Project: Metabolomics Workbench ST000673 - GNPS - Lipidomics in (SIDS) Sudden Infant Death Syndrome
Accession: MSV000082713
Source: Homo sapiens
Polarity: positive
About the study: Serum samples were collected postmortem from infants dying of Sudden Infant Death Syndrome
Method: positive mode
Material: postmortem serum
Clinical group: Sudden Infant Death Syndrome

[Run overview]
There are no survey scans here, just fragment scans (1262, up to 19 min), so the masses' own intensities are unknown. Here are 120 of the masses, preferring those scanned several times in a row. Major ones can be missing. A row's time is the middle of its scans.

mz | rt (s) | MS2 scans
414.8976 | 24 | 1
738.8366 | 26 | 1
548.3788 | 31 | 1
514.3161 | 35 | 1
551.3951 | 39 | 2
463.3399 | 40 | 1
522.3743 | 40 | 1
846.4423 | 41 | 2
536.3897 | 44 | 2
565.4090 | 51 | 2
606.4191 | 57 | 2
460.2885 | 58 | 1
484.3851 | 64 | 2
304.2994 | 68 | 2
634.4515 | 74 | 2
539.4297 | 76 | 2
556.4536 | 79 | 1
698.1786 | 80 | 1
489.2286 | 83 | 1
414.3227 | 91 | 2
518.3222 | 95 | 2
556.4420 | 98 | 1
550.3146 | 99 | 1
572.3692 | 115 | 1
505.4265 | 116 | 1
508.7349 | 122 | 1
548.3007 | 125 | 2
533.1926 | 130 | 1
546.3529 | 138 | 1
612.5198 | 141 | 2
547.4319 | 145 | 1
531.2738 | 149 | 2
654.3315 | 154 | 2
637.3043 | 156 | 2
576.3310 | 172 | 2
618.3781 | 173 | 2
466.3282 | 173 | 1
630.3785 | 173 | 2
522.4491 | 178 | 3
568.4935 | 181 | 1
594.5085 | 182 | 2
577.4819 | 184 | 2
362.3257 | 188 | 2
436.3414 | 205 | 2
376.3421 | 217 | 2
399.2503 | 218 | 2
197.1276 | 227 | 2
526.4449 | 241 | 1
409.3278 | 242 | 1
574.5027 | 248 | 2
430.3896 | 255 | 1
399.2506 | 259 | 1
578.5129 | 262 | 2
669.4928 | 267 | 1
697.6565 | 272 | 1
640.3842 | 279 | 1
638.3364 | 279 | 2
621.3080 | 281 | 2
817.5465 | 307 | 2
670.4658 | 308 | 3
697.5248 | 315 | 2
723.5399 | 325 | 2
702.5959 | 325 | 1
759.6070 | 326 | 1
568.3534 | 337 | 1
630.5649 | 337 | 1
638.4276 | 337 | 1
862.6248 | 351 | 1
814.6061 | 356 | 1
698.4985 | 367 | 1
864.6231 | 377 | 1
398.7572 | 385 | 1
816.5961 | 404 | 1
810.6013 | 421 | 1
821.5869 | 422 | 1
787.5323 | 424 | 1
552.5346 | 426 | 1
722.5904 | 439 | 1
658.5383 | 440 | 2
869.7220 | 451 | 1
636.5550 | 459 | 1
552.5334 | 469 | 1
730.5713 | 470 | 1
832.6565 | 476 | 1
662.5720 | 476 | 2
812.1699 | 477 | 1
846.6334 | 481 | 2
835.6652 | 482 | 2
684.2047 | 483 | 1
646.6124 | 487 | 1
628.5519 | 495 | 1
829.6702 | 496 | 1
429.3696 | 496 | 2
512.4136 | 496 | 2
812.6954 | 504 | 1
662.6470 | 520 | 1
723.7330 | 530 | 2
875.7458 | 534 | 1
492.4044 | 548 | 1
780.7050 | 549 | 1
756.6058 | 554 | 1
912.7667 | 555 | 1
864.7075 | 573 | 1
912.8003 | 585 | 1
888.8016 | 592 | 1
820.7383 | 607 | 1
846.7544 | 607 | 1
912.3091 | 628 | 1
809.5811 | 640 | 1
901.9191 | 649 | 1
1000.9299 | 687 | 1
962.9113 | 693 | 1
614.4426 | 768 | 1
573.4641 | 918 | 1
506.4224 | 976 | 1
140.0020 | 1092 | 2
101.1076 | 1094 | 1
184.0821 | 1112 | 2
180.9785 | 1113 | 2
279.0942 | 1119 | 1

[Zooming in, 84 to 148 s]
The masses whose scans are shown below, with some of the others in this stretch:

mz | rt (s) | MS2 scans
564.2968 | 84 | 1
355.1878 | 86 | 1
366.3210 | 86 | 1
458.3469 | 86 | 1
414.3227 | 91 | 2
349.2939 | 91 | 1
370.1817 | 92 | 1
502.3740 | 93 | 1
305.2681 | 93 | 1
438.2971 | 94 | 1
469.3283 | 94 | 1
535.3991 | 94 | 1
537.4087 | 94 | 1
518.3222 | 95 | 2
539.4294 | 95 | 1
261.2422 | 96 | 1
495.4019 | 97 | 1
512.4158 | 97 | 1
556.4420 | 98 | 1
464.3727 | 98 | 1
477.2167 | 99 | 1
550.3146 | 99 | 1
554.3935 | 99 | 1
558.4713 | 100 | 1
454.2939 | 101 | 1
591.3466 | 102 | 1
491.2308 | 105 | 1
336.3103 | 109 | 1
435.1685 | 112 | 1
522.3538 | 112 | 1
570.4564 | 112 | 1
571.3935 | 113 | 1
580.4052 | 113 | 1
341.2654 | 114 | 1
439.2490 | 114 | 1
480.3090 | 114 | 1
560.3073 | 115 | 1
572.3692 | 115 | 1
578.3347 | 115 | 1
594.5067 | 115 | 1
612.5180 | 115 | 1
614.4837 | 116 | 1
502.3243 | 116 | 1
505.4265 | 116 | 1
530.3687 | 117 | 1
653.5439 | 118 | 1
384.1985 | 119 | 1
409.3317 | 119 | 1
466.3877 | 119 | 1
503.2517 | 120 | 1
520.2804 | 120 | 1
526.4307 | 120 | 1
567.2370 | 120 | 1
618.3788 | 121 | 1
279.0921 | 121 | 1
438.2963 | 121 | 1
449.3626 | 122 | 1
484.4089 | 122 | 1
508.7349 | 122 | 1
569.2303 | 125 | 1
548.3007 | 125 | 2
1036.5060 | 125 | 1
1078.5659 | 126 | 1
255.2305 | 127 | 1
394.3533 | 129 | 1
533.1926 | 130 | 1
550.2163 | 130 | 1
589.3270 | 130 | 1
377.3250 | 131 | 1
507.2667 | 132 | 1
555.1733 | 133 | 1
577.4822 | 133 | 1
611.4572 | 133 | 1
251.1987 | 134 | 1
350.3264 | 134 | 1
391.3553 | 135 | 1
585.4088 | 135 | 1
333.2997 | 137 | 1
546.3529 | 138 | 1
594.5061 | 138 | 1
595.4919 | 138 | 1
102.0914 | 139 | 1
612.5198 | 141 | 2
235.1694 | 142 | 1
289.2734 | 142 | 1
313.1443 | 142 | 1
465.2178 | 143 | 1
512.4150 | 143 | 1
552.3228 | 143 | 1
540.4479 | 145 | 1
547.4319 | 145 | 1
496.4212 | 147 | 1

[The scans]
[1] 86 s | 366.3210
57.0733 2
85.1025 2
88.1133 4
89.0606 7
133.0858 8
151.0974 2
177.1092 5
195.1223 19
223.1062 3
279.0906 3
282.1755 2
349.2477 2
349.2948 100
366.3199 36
[M+NH4]+ of C19H40O5; a weak lead is 2-[2-[2-(2-undecoxyethoxy)ethoxy]ethoxy]ethanol, CCCCCCCCCCCOCCOCCOCCOCCO or something close to it. Class: Organooxygen compounds.
Assigned peaks:
- m/z 195.1223 C8H19O5+
- m/z 349.2948 C19H41O5+ loss of NH3
- m/z 366.3199 C19H44NO5+ precursor

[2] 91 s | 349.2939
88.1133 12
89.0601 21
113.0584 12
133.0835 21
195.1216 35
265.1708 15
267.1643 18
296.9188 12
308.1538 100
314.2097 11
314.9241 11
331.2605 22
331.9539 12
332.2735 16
By mass alone: 89.0601 C4H9O2+, 88.1133 C5H14N+. Often a marker: 89.0601 (polyethylene glycol unit); isomers are possible.

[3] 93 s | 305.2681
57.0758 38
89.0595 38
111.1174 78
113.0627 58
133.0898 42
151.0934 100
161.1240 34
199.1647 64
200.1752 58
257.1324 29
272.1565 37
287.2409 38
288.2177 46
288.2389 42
By mass alone: 89.0595 C4H9O2+. Often a marker: 89.0595 (polyethylene glycol unit); isomers are possible.

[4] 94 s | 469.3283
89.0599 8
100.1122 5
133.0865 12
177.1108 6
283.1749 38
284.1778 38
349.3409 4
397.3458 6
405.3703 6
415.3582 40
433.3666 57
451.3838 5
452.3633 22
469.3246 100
By mass alone: 100.1122 C6H14N+, 89.0599 C4H9O2+.

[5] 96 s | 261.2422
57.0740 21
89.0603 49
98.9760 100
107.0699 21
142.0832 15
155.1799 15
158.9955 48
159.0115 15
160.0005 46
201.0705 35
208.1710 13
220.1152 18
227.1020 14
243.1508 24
By mass alone: 155.1799 C11H23+, 107.0699 C4H11O3+, 89.0603 C4H9O2+. Often a marker: 89.0603 (polyethylene glycol unit); isomers are possible.

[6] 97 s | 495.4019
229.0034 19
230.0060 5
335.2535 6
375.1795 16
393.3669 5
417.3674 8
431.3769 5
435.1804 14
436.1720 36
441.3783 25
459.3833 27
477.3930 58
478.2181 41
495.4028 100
Best ion formula, uncertain: C30H55O5+. This scan alone may not settle the call.

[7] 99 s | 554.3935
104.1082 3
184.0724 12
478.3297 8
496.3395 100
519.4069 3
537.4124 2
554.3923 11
Tentative formulas, best first: C33H52N3O4+, score 0.10.

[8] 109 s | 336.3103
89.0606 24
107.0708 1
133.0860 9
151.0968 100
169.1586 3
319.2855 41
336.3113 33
Likely Triethylene Glycol Monododecyl Ether, CCCCCCCCCCCCOCCOCCOCCO or a close isomer (C18H38O4, [M+NH4]+). Class: Organooxygen compounds.
Assigned peaks:
- m/z 151.0968 C6H15O4+
- m/z 319.2855 C18H39O4+ loss of NH3
- m/z 336.3113 C18H42NO4+ precursor

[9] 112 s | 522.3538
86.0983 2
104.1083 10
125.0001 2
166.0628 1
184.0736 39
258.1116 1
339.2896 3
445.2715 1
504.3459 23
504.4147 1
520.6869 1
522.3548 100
LPC 18:1, C26H52NO7P, [M+H]+; lysophosphatidylcholine by its class-specific fragments.
Assigned peaks:
- m/z 104.1083 C5H14NO+
- m/z 125.0001 C2H6O4P+
- m/z 184.0736 C5H15NO4P+
- m/z 339.2896 C21H39O3+
- m/z 504.3459 C26H51NO6P+ loss of H2O
- m/z 522.3548 C26H53NO7P+ precursor

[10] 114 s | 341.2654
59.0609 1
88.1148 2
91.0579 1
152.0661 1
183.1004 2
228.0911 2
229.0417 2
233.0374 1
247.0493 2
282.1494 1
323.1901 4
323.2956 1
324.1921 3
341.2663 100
Comes out with scan 8, and the two masses fit one molecule, C18H38O4, as [M+NH4]+ there and [M+Na]+ here. So this ion is probably C18H38NaO4+.

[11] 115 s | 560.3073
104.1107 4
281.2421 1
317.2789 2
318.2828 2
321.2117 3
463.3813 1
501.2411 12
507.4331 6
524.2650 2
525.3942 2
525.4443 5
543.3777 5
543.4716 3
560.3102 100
Elutes with scan 9, and together they fit one molecule, C26H52NO7P, as [M+H]+ there and [M+K]+ here. That would make the ion C26H52KNO7P+.

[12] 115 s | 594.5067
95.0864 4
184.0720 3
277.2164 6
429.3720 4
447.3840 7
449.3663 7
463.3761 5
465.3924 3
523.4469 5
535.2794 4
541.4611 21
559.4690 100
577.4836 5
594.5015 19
Ion C36H68NO5+, likely [M+NH4]+ of C36H64O5; structure open.
Assigned peaks:
- m/z 277.2164 C18H29O2+
- m/z 447.3840 C29H51O3+
- m/z 449.3663 C28H49O4+
- m/z 463.3761 C29H51O4+
- m/z 541.4611 C36H61O3+ loss of 2 H2O + NH3
- m/z 559.4690 C36H63O4+ loss of H2O + NH3
- m/z 577.4836 C36H65O5+ loss of NH3

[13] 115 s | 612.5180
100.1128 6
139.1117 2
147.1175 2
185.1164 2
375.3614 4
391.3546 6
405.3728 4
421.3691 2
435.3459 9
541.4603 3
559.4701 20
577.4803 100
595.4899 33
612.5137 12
Ion C36H70NO6+, likely [M+NH4]+ of C36H66O6; structure open.
Assigned peaks:
- m/z 391.3546 C26H47O2+
- m/z 405.3728 C27H49O2+
- m/z 559.4701 C36H63O4+ loss of 2 H2O + NH3
- m/z 577.4803 C36H65O5+ loss of H2O + NH3
- m/z 595.4899 C36H67O6+ loss of NH3
- m/z 612.5137 C36H70NO6+ precursor

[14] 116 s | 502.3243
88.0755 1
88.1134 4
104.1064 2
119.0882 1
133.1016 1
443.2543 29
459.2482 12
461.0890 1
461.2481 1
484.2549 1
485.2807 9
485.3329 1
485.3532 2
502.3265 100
Probably LPC O-16:1, C24H50NO6P, as [M+Na]+.
Assigned peaks:
- m/z 88.1134 C5H14N+
- m/z 104.1064 C5H14NO+
- m/z 443.2543 C21H41NaO6P+ loss of C3H9N
- m/z 502.3265 C24H50NNaO6P+ precursor

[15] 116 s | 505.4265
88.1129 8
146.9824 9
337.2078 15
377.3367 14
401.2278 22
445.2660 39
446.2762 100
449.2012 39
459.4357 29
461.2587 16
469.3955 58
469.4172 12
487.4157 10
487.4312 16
Mass differences fit H2O to 487.4157. By mass alone: 88.1129 C5H14N+.

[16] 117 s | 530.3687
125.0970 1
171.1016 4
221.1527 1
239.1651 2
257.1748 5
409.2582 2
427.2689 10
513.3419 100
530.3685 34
Ion C28H52NO8+, likely [M+NH4]+ of C28H48O8; structure open.
Chance of each structure for C28H48O8 [M+NH4]+:
- 0.14 CC1(C)COC(=O)CCCCCCCC(=O)OCC(C)(C)COC(=O)CCCCCCCC(=O)OC1 (in silico)
- 0.86 not listed
Assigned peaks:
- m/z 171.1016 C9H15O3+
- m/z 257.1748 C14H25O4+
- m/z 427.2689 C23H39O7+
- m/z 513.3419 C28H49O8+ loss of NH3
- m/z 530.3685 C28H52NO8+ precursor

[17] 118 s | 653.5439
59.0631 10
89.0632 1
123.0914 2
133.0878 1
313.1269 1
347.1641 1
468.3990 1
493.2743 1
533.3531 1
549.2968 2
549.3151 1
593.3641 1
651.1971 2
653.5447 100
Best ion formula, uncertain: C38H73N2O6+. Another ion of the same compound would help confirm this.

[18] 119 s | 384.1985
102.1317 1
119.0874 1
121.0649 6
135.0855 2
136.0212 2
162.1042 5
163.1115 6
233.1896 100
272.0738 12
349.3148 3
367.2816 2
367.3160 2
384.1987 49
Best ion formula, uncertain: C23H30NO2S+. Class: Benzothiazoles.
Assigned peaks:
- m/z 121.0649 C8H9O+
- m/z 163.1115 C11H15O+
- m/z 233.1896 C16H25O+
- m/z 272.0738 C15H14NO2S+
- m/z 384.1987 C23H30NO2S+ precursor

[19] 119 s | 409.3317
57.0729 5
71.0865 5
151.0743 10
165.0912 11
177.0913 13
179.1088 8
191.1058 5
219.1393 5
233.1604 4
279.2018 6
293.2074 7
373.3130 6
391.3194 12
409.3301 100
Mass differences fit H2O to 391.3194, 2 H2O to 373.3130. Tentative formulas, best first: C25H45O4+, score 0.92. The first would be C25H44O4 as [M+H]+. If C25H45O4+: fragments: 391.3194 C25H43O3+, 373.3130 C25H41O2+, 219.1393 C14H19O2+, 191.1058 C12H15O2+, 177.0913 C11H13O2+, 165.0912 C10H13O2+, 151.0743 C9H11O2+, 71.0865 C5H11+.

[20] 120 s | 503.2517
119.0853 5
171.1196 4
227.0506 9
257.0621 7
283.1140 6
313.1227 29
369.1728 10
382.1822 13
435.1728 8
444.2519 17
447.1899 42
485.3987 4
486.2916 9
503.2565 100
Mass differences fit C4H8 to 447.1899. By mass alone: 119.0853 C9H11+.

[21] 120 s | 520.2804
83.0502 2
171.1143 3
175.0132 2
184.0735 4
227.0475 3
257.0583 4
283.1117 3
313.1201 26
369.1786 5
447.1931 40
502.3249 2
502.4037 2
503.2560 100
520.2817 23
Mass differences fit NH3 to 503.2560. Tentative formulas, best first: C30H38N3O5+, score 0.57. If C30H38N3O5+: peaks explained: 503.2560 C30H35N2O5+, 447.1931 C26H27N2O5+, 369.1786 C21H25N2O4+.

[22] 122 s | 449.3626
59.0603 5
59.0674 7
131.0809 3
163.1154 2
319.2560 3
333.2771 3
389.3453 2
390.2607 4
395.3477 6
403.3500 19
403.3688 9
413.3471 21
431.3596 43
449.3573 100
By mass alone: 131.0809 C5H11N2O2+, 59.0603 C2H7N2+.

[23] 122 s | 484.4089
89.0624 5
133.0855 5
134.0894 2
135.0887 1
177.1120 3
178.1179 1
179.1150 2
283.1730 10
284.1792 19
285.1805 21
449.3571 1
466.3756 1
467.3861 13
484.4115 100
Best ion formula, uncertain: C25H56NO7+. The selected precursor is its M+2 isotope peak.

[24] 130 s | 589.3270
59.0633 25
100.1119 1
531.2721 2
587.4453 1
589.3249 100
Best ion formula, uncertain: C35H45N2O6+. Another ion of the same compound would help confirm this.

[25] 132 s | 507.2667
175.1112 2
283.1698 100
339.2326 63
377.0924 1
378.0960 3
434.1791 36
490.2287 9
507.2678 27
Tentative formulas, best first: C30H39N2O3S+, score 0.09.

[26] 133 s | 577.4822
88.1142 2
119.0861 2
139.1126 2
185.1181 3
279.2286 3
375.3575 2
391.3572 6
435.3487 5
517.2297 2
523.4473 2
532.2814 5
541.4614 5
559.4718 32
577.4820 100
Best ion formula, uncertain: C36H65O5+. Another ion of the same compound would help confirm this.
Assigned peaks:
- m/z 119.0861 C9H11+
- m/z 139.1126 C9H15O+
- m/z 185.1181 C10H17O3+
- m/z 391.3572 C26H47O2+
- m/z 435.3487 C27H47O4+
- m/z 523.4473 C36H59O2+ loss of 3 H2O
- m/z 541.4614 C36H61O3+ loss of 2 H2O
- m/z 559.4718 C36H63O4+ loss of H2O
- m/z 577.4820 C36H65O5+ precursor

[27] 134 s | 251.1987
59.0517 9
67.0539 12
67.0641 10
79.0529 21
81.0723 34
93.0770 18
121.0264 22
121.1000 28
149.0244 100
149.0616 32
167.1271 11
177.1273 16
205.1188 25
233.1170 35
By mass alone: 67.0539 C5H7+.

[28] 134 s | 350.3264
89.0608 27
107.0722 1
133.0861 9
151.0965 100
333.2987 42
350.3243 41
[M+NH4]+ of C19H40O4; a weak lead is 2-[2-(2-tridecoxyethoxy)ethoxy]ethanol, CCCCCCCCCCCCCOCCOCCOCCO or something close to it. Class: Organooxygen compounds.
Assigned peaks:
- m/z 151.0965 C6H15O4+
- m/z 333.2987 C19H41O4+ loss of NH3
- m/z 350.3243 C19H44NO4+ precursor

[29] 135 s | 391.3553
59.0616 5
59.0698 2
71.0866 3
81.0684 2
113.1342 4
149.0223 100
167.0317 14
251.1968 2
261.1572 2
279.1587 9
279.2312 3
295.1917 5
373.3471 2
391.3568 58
Best ion formula, uncertain: C21H47N2O4+. Another ion of the same compound would help confirm this.

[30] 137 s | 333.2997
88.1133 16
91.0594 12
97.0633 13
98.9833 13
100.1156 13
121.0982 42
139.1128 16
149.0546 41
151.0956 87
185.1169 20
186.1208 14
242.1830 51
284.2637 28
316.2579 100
Comes out with scan 28, and the two masses fit one molecule, C19H40O4, as [M+NH4]+ there and [M+H]+ here. So this ion is probably C19H41O4+.

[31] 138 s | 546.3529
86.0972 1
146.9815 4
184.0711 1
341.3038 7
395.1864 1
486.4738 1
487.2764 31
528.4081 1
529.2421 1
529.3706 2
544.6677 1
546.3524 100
Probably LPC 18:0, C26H54NO7P, as [M+Na]+.
Assigned peaks:
- m/z 146.9815 C2H5NaO4P+
- m/z 341.3038 C21H41O3+
- m/z 487.2764 C23H45NaO7P+ loss of C3H9N
- m/z 546.3524 C26H54NNaO7P+ precursor

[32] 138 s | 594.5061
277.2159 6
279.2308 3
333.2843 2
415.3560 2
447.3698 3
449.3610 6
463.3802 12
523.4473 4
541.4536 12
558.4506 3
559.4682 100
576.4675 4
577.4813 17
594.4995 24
Ion C36H68NO5+, likely [M+NH4]+ of C36H64O5; structure open.
Assigned peaks:
- m/z 277.2159 C18H29O2+
- m/z 449.3610 C28H49O4+
- m/z 463.3802 C29H51O4+
- m/z 559.4682 C36H63O4+ loss of H2O + NH3
- m/z 577.4813 C36H65O5+ loss of NH3

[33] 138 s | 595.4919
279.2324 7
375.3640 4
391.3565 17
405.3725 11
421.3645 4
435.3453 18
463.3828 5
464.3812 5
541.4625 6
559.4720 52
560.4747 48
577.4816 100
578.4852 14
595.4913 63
Ion C36H67O6+, likely [M+H]+ of C36H66O6; structure open.
Assigned peaks:
- m/z 279.2324 C18H31O2+
- m/z 375.3640 C26H47O+
- m/z 391.3565 C26H47O2+
- m/z 405.3725 C27H49O2+
- m/z 435.3453 C27H47O4+
- m/z 541.4625 C36H61O3+ loss of 3 H2O
- m/z 559.4720 C36H63O4+ loss of 2 H2O
- m/z 577.4816 C36H65O5+ loss of H2O
- m/z 595.4913 C36H67O6+ precursor

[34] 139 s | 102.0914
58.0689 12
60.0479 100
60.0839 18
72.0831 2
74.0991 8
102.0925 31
Best ion formula, uncertain: C5H12NO+.

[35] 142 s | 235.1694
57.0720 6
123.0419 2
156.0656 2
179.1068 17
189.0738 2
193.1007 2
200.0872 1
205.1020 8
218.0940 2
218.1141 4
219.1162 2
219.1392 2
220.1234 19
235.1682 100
The ion is C15H23O2+.

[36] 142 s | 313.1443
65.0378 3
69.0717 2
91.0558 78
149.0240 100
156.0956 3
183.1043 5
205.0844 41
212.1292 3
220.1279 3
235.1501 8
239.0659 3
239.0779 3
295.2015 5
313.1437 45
Best ion formula, uncertain: C19H21O4+. This scan alone may not settle the call.

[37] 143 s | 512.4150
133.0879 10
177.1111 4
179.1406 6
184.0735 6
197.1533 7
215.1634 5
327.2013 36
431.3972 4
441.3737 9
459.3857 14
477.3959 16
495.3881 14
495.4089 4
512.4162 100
Best ion formula, uncertain: C26H58NO8+. This scan alone may not settle the call.
Assigned peaks:
- m/z 177.1111 C8H17O4+
- m/z 197.1533 C12H21O2+
- m/z 215.1634 C12H23O3+
- m/z 327.2013 C14H31O8+
- m/z 495.3881 C26H55O8+ loss of NH3
- m/z 512.4162 C26H58NO8+ precursor

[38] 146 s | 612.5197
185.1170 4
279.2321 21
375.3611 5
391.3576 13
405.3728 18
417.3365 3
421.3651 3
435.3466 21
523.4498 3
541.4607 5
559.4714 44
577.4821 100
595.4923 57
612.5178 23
Appears at about the same time as scan 33, and together they fit one molecule, C36H66O6, as [M+H]+ there and [M+NH4]+ here. That would make the ion C36H70NO6+.
Assigned peaks:
- m/z 279.2321 C18H31O2+
- m/z 375.3611 C26H47O+
- m/z 391.3576 C26H47O2+
- m/z 405.3728 C27H49O2+
- m/z 541.4607 C36H61O3+
- m/z 559.4714 C36H63O4+ loss of 2 H2O + NH3
- m/z 577.4821 C36H65O5+ loss of H2O + NH3
- m/z 595.4923 C36H67O6+ loss of NH3
- m/z 612.5178 C36H70NO6+ precursor

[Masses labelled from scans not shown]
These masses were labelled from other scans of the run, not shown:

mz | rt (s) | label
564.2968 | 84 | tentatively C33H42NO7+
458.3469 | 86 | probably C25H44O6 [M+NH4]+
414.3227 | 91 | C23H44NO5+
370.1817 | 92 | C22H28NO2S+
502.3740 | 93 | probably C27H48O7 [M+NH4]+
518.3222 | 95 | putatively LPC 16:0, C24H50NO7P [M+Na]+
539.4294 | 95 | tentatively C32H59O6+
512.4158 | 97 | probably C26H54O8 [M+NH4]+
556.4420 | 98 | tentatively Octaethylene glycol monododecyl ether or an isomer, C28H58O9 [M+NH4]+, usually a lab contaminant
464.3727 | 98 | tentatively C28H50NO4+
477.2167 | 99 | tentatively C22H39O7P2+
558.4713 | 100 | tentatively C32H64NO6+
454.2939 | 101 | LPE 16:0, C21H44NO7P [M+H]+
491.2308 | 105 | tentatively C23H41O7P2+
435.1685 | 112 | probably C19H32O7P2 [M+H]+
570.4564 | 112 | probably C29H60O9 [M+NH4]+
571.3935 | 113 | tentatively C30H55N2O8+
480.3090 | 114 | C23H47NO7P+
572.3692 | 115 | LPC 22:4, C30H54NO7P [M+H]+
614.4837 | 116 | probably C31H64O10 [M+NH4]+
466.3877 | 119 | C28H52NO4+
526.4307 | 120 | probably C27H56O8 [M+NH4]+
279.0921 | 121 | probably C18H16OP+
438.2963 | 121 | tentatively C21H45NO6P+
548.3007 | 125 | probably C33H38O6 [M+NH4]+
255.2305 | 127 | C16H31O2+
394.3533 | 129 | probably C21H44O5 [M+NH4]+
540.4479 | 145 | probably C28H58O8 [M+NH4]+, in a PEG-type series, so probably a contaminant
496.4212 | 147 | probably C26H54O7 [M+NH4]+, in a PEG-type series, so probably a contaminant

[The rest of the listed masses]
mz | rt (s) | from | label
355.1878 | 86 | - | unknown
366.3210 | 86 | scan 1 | tentatively 2-[2-[2-(2-undecoxyethoxy)ethoxy]ethoxy]ethanol or an isomer, C19H40O5 [M+NH4]+, usually a lab contaminant
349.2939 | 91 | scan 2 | unknown
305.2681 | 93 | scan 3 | unknown
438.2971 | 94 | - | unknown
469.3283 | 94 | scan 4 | unknown
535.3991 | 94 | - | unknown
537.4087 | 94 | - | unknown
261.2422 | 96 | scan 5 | unknown
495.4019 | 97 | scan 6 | tentatively C30H55O5+
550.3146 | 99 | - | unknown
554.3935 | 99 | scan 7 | unknown
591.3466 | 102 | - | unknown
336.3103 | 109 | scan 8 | likely Triethylene Glycol Monododecyl Ether or an isomer, C18H38O4 [M+NH4]+, usually a lab contaminant
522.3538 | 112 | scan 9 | LPC 18:1, C26H52NO7P [M+H]+
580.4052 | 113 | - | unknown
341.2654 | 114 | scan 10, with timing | probably [M+Na]+ of the molecule that gives 336.3103 (likely Triethylene Glycol Monododecyl Ether or an isomer), usually a lab contaminant
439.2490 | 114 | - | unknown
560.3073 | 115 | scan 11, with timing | probably [M+K]+ of the molecule that gives 522.3538 (LPC 18:1)
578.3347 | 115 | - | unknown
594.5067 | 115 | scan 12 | probably C36H64O5 [M+NH4]+
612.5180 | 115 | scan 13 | probably C36H66O6 [M+NH4]+
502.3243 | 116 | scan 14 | likely LPC O-16:1, C24H50NO6P [M+Na]+
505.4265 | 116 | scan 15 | unknown
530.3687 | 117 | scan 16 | probably C28H48O8 [M+NH4]+
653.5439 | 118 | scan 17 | tentatively C38H73N2O6+
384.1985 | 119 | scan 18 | tentatively C23H30NO2S+
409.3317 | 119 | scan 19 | unknown
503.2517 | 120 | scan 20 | unknown
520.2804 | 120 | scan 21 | unknown
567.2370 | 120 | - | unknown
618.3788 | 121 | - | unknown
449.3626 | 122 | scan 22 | unknown
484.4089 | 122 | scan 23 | perhaps an isotope peak of C25H56NO7+
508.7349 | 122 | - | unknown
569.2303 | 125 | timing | probably [M+K]+ of the molecule that gives 548.3007 (C33H38O6)
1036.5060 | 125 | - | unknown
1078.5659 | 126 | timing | probably [2M+NH4]+ of the molecule that gives 548.3007 (C33H38O6)
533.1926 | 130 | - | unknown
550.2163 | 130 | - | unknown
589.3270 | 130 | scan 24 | tentatively C35H45N2O6+
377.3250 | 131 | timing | probably [M+H]+ of the molecule that gives 394.3533 (C21H44O5)
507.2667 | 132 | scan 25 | unknown
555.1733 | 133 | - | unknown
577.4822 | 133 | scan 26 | tentatively C36H65O5+
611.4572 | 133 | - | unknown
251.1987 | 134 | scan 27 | unknown
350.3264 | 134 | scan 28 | tentatively 2-[2-(2-tridecoxyethoxy)ethoxy]ethanol or an isomer, C19H40O4 [M+NH4]+, usually a lab contaminant
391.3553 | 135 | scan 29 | tentatively C21H47N2O4+
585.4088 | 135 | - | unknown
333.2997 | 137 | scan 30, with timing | probably [M+H]+ of the molecule that gives 350.3264 (tentatively 2-[2-(2-tridecoxyethoxy)ethoxy]ethanol or an isomer), usually a lab contaminant
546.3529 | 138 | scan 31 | likely LPC 18:0, C26H54NO7P [M+Na]+
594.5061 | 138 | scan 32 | probably C36H64O5 [M+NH4]+
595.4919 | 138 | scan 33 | probably C36H66O6 [M+H]+
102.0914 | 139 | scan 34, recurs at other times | tentatively C5H12NO+ (perhaps background, or a peak's tail)
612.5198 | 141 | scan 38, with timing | probably [M+NH4]+ of the molecule that gives 595.4919 (C36H66O6)
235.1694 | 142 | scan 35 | probably C15H23O2+
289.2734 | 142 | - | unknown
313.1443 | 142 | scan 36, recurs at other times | tentatively C19H21O4+ (perhaps background, or a peak's tail)
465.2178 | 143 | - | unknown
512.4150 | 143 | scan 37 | tentatively C26H58NO8+
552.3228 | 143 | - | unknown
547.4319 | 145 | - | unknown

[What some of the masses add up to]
- At 109 s, 2 masses probably come from one molecule, likely Triethylene Glycol Monododecyl Ether or an isomer (C18H38O4), usually a lab contaminant: 336.3103 [M+NH4]+ and 341.2654 [M+Na]+.
- At 112 s, 2 masses probably come from one molecule, LPC 18:1 (C26H52NO7P): 522.3538 [M+H]+ and 560.3073 [M+K]+.
- At 125 s, 3 masses probably come from one molecule, C33H38O6: 548.3007 [M+NH4]+, 569.2303 [M+K]+ and 1078.5659 [2M+NH4]+.
- At 129 s, 2 masses probably come from one molecule, C21H44O5: 394.3533 [M+NH4]+ and 377.3250 [M+H]+.
- At 134 s, 2 masses probably come from one molecule, tentatively 2-[2-(2-tridecoxyethoxy)ethoxy]ethanol or an isomer (C19H40O4), usually a lab contaminant: 350.3264 [M+NH4]+ and 333.2997 [M+H]+.
- At 138 s, 2 masses probably come from one molecule, C36H66O6: 595.4919 [M+H]+ and 612.5198 [M+NH4]+.